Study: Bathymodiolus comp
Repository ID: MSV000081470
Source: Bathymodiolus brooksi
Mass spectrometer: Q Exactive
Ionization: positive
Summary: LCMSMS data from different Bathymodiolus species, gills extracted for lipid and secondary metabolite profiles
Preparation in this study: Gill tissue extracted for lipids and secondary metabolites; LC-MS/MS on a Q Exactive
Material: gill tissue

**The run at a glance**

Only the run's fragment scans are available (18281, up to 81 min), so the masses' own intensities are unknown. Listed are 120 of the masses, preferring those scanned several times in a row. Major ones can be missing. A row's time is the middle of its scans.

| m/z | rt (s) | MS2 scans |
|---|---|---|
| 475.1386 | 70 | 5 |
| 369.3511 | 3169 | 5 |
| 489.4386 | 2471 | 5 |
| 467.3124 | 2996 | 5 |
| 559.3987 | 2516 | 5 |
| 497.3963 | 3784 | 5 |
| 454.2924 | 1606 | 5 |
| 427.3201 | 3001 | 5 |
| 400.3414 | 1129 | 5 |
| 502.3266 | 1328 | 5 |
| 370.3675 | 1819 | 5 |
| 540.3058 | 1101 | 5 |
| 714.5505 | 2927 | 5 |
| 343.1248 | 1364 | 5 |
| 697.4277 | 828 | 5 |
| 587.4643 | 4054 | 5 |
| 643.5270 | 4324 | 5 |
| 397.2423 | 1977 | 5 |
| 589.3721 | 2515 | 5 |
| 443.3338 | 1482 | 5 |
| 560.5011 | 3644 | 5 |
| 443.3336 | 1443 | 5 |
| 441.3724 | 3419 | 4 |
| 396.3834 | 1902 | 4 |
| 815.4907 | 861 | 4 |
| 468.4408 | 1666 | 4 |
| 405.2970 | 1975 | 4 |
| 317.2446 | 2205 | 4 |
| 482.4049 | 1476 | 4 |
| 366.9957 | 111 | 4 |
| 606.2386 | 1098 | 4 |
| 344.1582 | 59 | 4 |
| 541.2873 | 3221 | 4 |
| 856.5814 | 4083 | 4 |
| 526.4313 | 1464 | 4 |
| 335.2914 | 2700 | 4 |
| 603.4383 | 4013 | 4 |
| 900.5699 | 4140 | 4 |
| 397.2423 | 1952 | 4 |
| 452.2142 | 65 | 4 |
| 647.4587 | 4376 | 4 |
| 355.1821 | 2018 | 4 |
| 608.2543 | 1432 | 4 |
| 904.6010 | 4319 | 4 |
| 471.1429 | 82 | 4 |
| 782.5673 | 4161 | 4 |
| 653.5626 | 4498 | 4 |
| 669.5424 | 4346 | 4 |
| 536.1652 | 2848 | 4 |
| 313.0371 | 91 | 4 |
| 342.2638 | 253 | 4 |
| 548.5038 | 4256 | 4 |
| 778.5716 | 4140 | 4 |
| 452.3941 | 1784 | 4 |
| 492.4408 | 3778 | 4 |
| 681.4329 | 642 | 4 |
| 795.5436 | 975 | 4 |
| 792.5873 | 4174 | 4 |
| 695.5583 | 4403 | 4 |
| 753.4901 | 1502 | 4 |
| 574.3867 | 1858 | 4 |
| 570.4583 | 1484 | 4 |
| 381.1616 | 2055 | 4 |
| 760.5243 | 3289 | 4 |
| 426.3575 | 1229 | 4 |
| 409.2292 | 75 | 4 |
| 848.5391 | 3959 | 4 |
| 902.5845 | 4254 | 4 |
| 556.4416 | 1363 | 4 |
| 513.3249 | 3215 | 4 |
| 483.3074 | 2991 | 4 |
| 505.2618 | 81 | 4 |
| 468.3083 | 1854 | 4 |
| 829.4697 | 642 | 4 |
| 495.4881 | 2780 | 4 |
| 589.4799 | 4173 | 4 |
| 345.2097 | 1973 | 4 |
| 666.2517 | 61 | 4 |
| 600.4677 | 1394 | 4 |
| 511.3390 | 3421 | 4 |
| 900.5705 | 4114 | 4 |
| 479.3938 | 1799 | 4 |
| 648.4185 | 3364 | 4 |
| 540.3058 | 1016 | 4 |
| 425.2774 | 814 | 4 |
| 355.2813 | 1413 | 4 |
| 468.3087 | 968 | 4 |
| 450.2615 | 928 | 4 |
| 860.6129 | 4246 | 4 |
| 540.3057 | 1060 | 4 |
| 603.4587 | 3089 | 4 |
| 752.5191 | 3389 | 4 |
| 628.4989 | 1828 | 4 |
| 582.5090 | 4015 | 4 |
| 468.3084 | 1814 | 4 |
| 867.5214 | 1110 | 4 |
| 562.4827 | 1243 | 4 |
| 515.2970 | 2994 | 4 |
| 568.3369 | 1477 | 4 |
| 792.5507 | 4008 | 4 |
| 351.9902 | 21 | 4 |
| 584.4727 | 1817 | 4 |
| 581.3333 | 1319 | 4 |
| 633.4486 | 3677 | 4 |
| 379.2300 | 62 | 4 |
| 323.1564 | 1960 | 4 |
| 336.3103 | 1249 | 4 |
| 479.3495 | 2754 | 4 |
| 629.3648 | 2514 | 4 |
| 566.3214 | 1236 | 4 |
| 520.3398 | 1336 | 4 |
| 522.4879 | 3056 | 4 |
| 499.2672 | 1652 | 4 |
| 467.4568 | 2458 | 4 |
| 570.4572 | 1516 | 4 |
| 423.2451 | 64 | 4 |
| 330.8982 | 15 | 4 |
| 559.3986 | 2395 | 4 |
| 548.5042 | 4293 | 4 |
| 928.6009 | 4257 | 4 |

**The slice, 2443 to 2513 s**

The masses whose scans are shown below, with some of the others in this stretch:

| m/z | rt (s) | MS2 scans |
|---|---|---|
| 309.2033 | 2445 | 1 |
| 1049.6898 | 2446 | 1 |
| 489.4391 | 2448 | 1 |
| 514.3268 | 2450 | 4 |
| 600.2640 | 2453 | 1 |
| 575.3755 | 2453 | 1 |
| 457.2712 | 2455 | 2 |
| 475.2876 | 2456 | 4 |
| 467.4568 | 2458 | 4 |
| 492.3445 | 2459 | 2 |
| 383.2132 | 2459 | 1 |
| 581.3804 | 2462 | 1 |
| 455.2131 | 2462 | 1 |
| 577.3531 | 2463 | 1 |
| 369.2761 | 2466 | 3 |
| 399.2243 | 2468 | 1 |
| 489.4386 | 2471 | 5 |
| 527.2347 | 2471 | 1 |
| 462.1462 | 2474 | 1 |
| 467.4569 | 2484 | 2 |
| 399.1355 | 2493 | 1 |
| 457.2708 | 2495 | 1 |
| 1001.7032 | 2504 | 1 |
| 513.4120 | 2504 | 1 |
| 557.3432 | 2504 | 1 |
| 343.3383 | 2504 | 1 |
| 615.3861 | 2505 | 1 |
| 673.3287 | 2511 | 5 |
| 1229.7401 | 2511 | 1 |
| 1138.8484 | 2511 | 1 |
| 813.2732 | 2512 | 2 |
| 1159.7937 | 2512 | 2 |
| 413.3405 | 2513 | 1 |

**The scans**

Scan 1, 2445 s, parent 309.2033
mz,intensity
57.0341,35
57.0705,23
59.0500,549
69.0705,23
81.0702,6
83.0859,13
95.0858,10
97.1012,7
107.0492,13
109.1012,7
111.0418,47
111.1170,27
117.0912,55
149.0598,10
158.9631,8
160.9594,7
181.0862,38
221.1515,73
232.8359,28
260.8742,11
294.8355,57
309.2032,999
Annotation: Tentatively 2,2,4-Trimethyl-1,3-pentadienol diisobutyrate, CC(C)C(=O)OCC(C)(C)C(OC(=O)C(C)C)C(C)C or a related isomer (C16H30O4, [M+Na]+).
Annotated peaks: 309.2032: precursor | 221.1515: C12H22NaO2+ (loss of C4H8O2) | 117.0912: C6H13O2+ (loss of C10H17NaO2) | 111.1170: C8H15+ (loss of C8H15NaO4) | 111.0418: C4H8NaO2+ (loss of C12H22O2) | 69.0705: C5H9+ | 59.0500: C3H7O+ | 57.0705: C4H9+ | 57.0341: C3H5O+
Structure candidates for C16H30O4 [M+Na]+, most likely first: 2,2,4-Trimethyl-1,3-pentadienol diisobutyrate, CC(C)C(=O)OCC(C)(C)C(OC(=O)C(C)C)C(C)C, p=0.30 | other, p=0.70

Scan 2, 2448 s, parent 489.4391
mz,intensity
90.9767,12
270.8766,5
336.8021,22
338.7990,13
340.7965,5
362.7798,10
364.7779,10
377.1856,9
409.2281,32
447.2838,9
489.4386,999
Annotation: Ion formula C29H58N2NaO2+; adduct and structure open. This ion alone may not settle the call.

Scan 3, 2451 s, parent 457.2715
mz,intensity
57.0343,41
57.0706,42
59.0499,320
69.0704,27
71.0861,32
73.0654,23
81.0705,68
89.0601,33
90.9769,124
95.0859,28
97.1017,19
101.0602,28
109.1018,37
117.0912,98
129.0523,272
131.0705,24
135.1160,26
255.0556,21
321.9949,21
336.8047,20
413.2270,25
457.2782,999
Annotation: Tentatively Diisononyl phthalate, CC(C)CCCCCCOC(=O)c1ccccc1C(=O)OCCCCCCC(C)C or a related isomer (C26H42O4, [M+K]+). This ion alone may not settle the call.
Annotated peaks: 457.2782: precursor | 131.0705: C6H11O3+ | 117.0912: C6H13O2+ | 109.1018: C8H13+ | 101.0602: C5H9O2+ | 97.1017: C7H13+ | 95.0859: C7H11+ | 81.0705: C6H9+ | 73.0654: C4H9O+ | 71.0861: C5H11+ | 69.0704: C5H9+ | 59.0499: C3H7O+ | 57.0706: C4H9+ | 57.0343: C3H5O+

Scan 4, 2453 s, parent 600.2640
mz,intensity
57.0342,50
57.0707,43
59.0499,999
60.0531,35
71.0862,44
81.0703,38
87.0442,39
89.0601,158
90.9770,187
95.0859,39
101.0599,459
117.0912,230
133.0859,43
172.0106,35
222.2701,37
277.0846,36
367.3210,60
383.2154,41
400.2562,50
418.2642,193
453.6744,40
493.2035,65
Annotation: Fragments with one fitting formula: 117.0912 C6H13O2+, 101.0599 C5H9O2+, 89.0601 C4H9O2+, 57.0342 C3H5O+. Possible markers: 89.0601 (polyethylene glycol unit). No formula scored well. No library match.

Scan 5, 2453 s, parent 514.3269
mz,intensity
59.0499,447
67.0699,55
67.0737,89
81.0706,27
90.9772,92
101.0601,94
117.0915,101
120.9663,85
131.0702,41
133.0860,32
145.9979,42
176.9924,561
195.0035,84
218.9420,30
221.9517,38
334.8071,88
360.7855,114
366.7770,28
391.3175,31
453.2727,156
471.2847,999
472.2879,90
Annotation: Tentatively the lipid LPE O-20:2 (C25H50NO6P, [M+Na]+).
Annotated peaks: 471.2847: C23H45NaO6P+ (loss of C2H5N) | 195.0035: C3H9NaO6P+ | 176.9924: C3H7NaO5P+ | 145.9979: C2H6NNaO3P+ | 131.0702: C6H11O3+ | 117.0915: C6H13O2+ | 101.0601: C5H9O2+ | 59.0499: C3H7O+

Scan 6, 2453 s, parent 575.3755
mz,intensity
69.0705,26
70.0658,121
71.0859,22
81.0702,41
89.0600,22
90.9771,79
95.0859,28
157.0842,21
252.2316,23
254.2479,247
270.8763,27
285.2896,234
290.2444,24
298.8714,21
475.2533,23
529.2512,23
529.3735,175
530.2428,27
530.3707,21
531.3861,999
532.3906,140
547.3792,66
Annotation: Fragments with one fitting formula: 70.0658 C4H8N+. Candidate ion formulas, none certain: C36H52N2O2P+ 0.11. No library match.

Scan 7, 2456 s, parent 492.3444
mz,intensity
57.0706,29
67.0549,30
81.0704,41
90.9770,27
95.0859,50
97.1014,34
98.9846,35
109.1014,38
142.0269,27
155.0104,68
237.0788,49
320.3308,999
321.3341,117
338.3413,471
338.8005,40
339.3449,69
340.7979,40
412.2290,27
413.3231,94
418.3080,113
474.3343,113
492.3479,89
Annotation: Ion formula C25H51NO6P+; adduct and structure open.

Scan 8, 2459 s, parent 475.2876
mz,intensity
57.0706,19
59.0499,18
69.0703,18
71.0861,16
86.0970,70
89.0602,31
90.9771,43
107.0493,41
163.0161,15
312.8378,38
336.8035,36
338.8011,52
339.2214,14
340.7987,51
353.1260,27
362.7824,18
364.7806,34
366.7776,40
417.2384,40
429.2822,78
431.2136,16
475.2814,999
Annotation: Fragments with one fitting formula: 107.0493 C7H7O+, 89.0602 C4H9O2+, 86.0970 C5H12N+, 71.0861 C5H11+, 69.0703 C5H9+. Possible markers: 89.0602 (polyethylene glycol unit), 86.0970 (leucine or isoleucine immonium). No formula scored well. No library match.

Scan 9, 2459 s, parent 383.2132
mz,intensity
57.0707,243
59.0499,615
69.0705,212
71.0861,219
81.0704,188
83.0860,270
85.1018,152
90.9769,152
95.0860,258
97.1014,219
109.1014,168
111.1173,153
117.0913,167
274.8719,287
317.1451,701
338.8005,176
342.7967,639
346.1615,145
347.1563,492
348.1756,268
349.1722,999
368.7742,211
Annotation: Fragments with one fitting formula: 117.0913 C6H13O2+, 111.1173 C8H15+, 109.1014 C8H13+, 97.1014 C7H13+, 95.0860 C7H11+, 85.1018 C6H13+, 83.0860 C6H11+, 81.0704 C6H9+, 71.0861 C5H11+, 69.0705 C5H9+. No formula scored well. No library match.

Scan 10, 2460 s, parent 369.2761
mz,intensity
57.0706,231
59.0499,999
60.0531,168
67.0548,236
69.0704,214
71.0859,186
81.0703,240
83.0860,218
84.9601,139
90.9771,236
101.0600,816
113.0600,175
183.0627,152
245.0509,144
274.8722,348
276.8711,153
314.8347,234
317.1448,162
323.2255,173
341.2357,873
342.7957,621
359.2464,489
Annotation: Fragments with one fitting formula: 113.0600 C6H9O2+, 101.0600 C5H9O2+, 83.0860 C6H11+, 81.0703 C6H9+, 71.0859 C5H11+, 69.0704 C5H9+, 67.0548 C5H7+, 57.0706 C4H9+. No formula scored well. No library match.

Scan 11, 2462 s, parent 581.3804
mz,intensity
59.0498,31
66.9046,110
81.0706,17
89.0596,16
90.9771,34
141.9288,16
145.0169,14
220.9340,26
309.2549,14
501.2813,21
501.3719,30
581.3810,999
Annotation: Fragments with one fitting formula: 89.0596 C4H9O2+, 81.0706 C6H9+, 59.0498 C3H7O+. No formula scored well. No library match.

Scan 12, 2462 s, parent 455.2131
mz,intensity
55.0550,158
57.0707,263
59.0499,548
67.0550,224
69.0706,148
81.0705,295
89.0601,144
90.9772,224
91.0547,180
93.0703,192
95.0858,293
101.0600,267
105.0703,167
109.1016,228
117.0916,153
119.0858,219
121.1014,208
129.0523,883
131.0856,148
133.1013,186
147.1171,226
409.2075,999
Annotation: Fragments with one fitting formula: 147.1171 C11H15+, 133.1013 C10H13+, 131.0856 C10H11+, 121.1014 C9H13+, 119.0858 C9H11+, 117.0916 C6H13O2+, 109.1016 C8H13+, 105.0703 C8H9+, 101.0600 C5H9O2+, 95.0858 C7H11+, 93.0703 C7H9+, 91.0547 C7H7+, 89.0601 C4H9O2+, 81.0705 C6H9+, 69.0706 C5H9+. Possible markers: 91.0547 (benzyl or tropylium). No formula scored well. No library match.

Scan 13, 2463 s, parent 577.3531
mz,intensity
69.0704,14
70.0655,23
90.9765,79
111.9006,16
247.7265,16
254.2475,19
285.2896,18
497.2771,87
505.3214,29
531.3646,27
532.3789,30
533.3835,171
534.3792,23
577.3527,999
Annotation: Fragments with one fitting formula: 70.0655 C4H8N+, 69.0704 C5H9+. No formula scored well. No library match.

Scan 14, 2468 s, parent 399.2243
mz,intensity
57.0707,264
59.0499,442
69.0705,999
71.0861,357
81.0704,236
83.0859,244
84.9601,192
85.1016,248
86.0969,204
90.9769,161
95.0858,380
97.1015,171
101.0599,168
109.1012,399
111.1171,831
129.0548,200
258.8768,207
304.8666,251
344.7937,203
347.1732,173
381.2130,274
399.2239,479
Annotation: Fragments with one fitting formula: 129.0548 C6H9O3+, 111.1171 C8H15+, 109.1012 C8H13+, 101.0599 C5H9O2+, 97.1015 C7H13+, 95.0858 C7H11+, 86.0969 C5H12N+, 85.1016 C6H13+, 83.0859 C6H11+, 81.0704 C6H9+, 71.0861 C5H11+, 69.0705 C5H9+. Possible markers: 86.0969 (leucine or isoleucine immonium). No formula scored well. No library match.

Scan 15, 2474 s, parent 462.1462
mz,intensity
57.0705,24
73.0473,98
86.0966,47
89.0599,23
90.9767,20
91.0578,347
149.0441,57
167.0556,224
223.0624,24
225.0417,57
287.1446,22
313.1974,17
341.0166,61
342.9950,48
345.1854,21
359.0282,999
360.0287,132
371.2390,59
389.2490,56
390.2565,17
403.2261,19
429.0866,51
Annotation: Likely siloxane background ion.

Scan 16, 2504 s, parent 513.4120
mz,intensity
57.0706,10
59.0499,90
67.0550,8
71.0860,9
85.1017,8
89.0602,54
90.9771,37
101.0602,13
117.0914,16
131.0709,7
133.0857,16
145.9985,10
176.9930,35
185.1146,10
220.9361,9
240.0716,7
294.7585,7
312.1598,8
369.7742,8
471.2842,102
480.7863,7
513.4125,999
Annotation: Fragments with one fitting formula: 131.0709 C6H11O3+, 117.0914 C6H13O2+, 101.0602 C5H9O2+, 89.0602 C4H9O2+, 85.1017 C6H13+, 71.0860 C5H11+. Possible markers: 89.0602 (polyethylene glycol unit). No formula scored well. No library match.

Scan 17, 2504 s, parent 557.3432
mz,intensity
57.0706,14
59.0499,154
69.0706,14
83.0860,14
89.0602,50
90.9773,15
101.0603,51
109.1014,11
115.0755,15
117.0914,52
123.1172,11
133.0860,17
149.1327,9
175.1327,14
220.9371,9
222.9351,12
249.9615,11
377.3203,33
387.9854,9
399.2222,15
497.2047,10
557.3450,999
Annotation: Fragments with one fitting formula: 149.1327 C11H17+, 133.0860 C6H13O3+, 123.1172 C9H15+, 117.0914 C6H13O2+, 115.0755 C6H11O2+, 109.1014 C8H13+, 101.0603 C5H9O2+, 89.0602 C4H9O2+, 83.0860 C6H11+, 57.0706 C4H9+. Possible markers: 89.0602 (polyethylene glycol unit). No formula scored well. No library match.

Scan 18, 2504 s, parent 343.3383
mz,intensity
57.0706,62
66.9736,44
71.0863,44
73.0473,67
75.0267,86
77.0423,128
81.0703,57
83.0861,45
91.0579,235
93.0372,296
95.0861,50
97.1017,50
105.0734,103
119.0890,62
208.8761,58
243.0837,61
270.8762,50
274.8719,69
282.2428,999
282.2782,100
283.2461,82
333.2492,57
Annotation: Fragments with one fitting formula: 95.0861 C7H11+, 81.0703 C6H9+. No formula scored well. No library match.

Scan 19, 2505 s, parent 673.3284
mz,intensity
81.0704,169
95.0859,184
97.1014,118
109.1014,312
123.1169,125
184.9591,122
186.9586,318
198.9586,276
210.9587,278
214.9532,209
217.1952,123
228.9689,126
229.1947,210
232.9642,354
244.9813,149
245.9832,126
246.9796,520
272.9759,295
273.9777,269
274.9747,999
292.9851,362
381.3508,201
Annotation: Fragments with one fitting formula: 123.1169 C9H15+, 109.1014 C8H13+, 97.1014 C7H13+, 95.0859 C7H11+, 81.0704 C6H9+. No formula scored well. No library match.

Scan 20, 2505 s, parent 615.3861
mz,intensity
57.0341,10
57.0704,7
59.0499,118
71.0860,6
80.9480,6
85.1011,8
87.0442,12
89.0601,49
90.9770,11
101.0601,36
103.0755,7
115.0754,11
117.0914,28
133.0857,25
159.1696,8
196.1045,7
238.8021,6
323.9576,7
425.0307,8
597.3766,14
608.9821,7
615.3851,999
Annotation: Ion formula probably C34H56NaO8+.
Annotated peaks: 615.3851: precursor | 597.3766: C34H54NaO7+ (loss of H2O) | 117.0914: C6H13O2+ | 115.0754: C6H11O2+ | 103.0755: C5H11O2+ | 101.0601: C5H9O2+ | 87.0442: C4H7O2+ | 85.1011: C6H13+ | 71.0860: C5H11+ | 59.0499: C3H7O+ | 57.0704: C4H9+ | 57.0341: C3H5O+

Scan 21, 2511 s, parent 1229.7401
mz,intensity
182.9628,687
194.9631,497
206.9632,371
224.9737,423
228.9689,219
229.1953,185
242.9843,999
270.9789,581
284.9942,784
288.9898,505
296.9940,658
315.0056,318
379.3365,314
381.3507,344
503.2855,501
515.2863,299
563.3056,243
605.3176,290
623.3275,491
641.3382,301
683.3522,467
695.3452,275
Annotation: No formula scored well. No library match.

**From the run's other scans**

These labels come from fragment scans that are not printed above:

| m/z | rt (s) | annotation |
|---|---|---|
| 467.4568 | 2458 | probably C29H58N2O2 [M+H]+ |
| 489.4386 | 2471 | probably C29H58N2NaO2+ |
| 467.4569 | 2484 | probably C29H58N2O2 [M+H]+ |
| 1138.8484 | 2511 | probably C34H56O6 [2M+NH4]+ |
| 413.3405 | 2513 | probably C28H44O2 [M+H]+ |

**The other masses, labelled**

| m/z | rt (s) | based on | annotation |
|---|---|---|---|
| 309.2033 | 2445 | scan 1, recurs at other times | tentatively 2,2,4-Trimethyl-1,3-pentadienol diisobutyrate or an isomer, C16H30O4 [M+Na]+, usually a lab contaminant (perhaps background, or a peak's tail) |
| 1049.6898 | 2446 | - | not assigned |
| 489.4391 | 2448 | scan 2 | probably C29H58N2NaO2+ |
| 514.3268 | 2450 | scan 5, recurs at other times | tentatively LPE O-20:2, C25H50NO6P [M+Na]+ (perhaps background, or a peak's tail) |
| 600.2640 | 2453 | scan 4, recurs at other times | not assigned (perhaps background, or a peak's tail) |
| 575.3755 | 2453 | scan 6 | not assigned |
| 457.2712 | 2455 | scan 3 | tentatively Diisononyl phthalate or an isomer, C26H42O4 [M+K]+, usually a lab contaminant |
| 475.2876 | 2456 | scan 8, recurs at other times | not assigned (perhaps background, or a peak's tail) |
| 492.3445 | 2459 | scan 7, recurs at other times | probably C25H51NO6P+ (perhaps background, or a peak's tail) |
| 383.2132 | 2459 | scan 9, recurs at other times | not assigned (perhaps background, or a peak's tail) |
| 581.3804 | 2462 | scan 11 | not assigned |
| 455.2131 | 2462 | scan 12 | not assigned |
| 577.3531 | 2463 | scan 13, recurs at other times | not assigned (perhaps background, or a peak's tail) |
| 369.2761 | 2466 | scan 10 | not assigned |
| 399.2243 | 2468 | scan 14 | not assigned |
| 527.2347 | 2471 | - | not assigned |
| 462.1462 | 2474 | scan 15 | probably a siloxane background ion |
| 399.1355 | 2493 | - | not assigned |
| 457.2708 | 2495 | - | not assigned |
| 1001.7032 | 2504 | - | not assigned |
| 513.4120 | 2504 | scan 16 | not assigned |
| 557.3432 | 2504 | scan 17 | not assigned |
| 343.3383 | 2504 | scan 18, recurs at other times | not assigned (perhaps background, or a peak's tail) |
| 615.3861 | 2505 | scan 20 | tentatively C34H56NaO8+ |
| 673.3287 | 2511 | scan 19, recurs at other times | not assigned (perhaps background, or a peak's tail) |
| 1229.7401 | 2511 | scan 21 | not assigned |
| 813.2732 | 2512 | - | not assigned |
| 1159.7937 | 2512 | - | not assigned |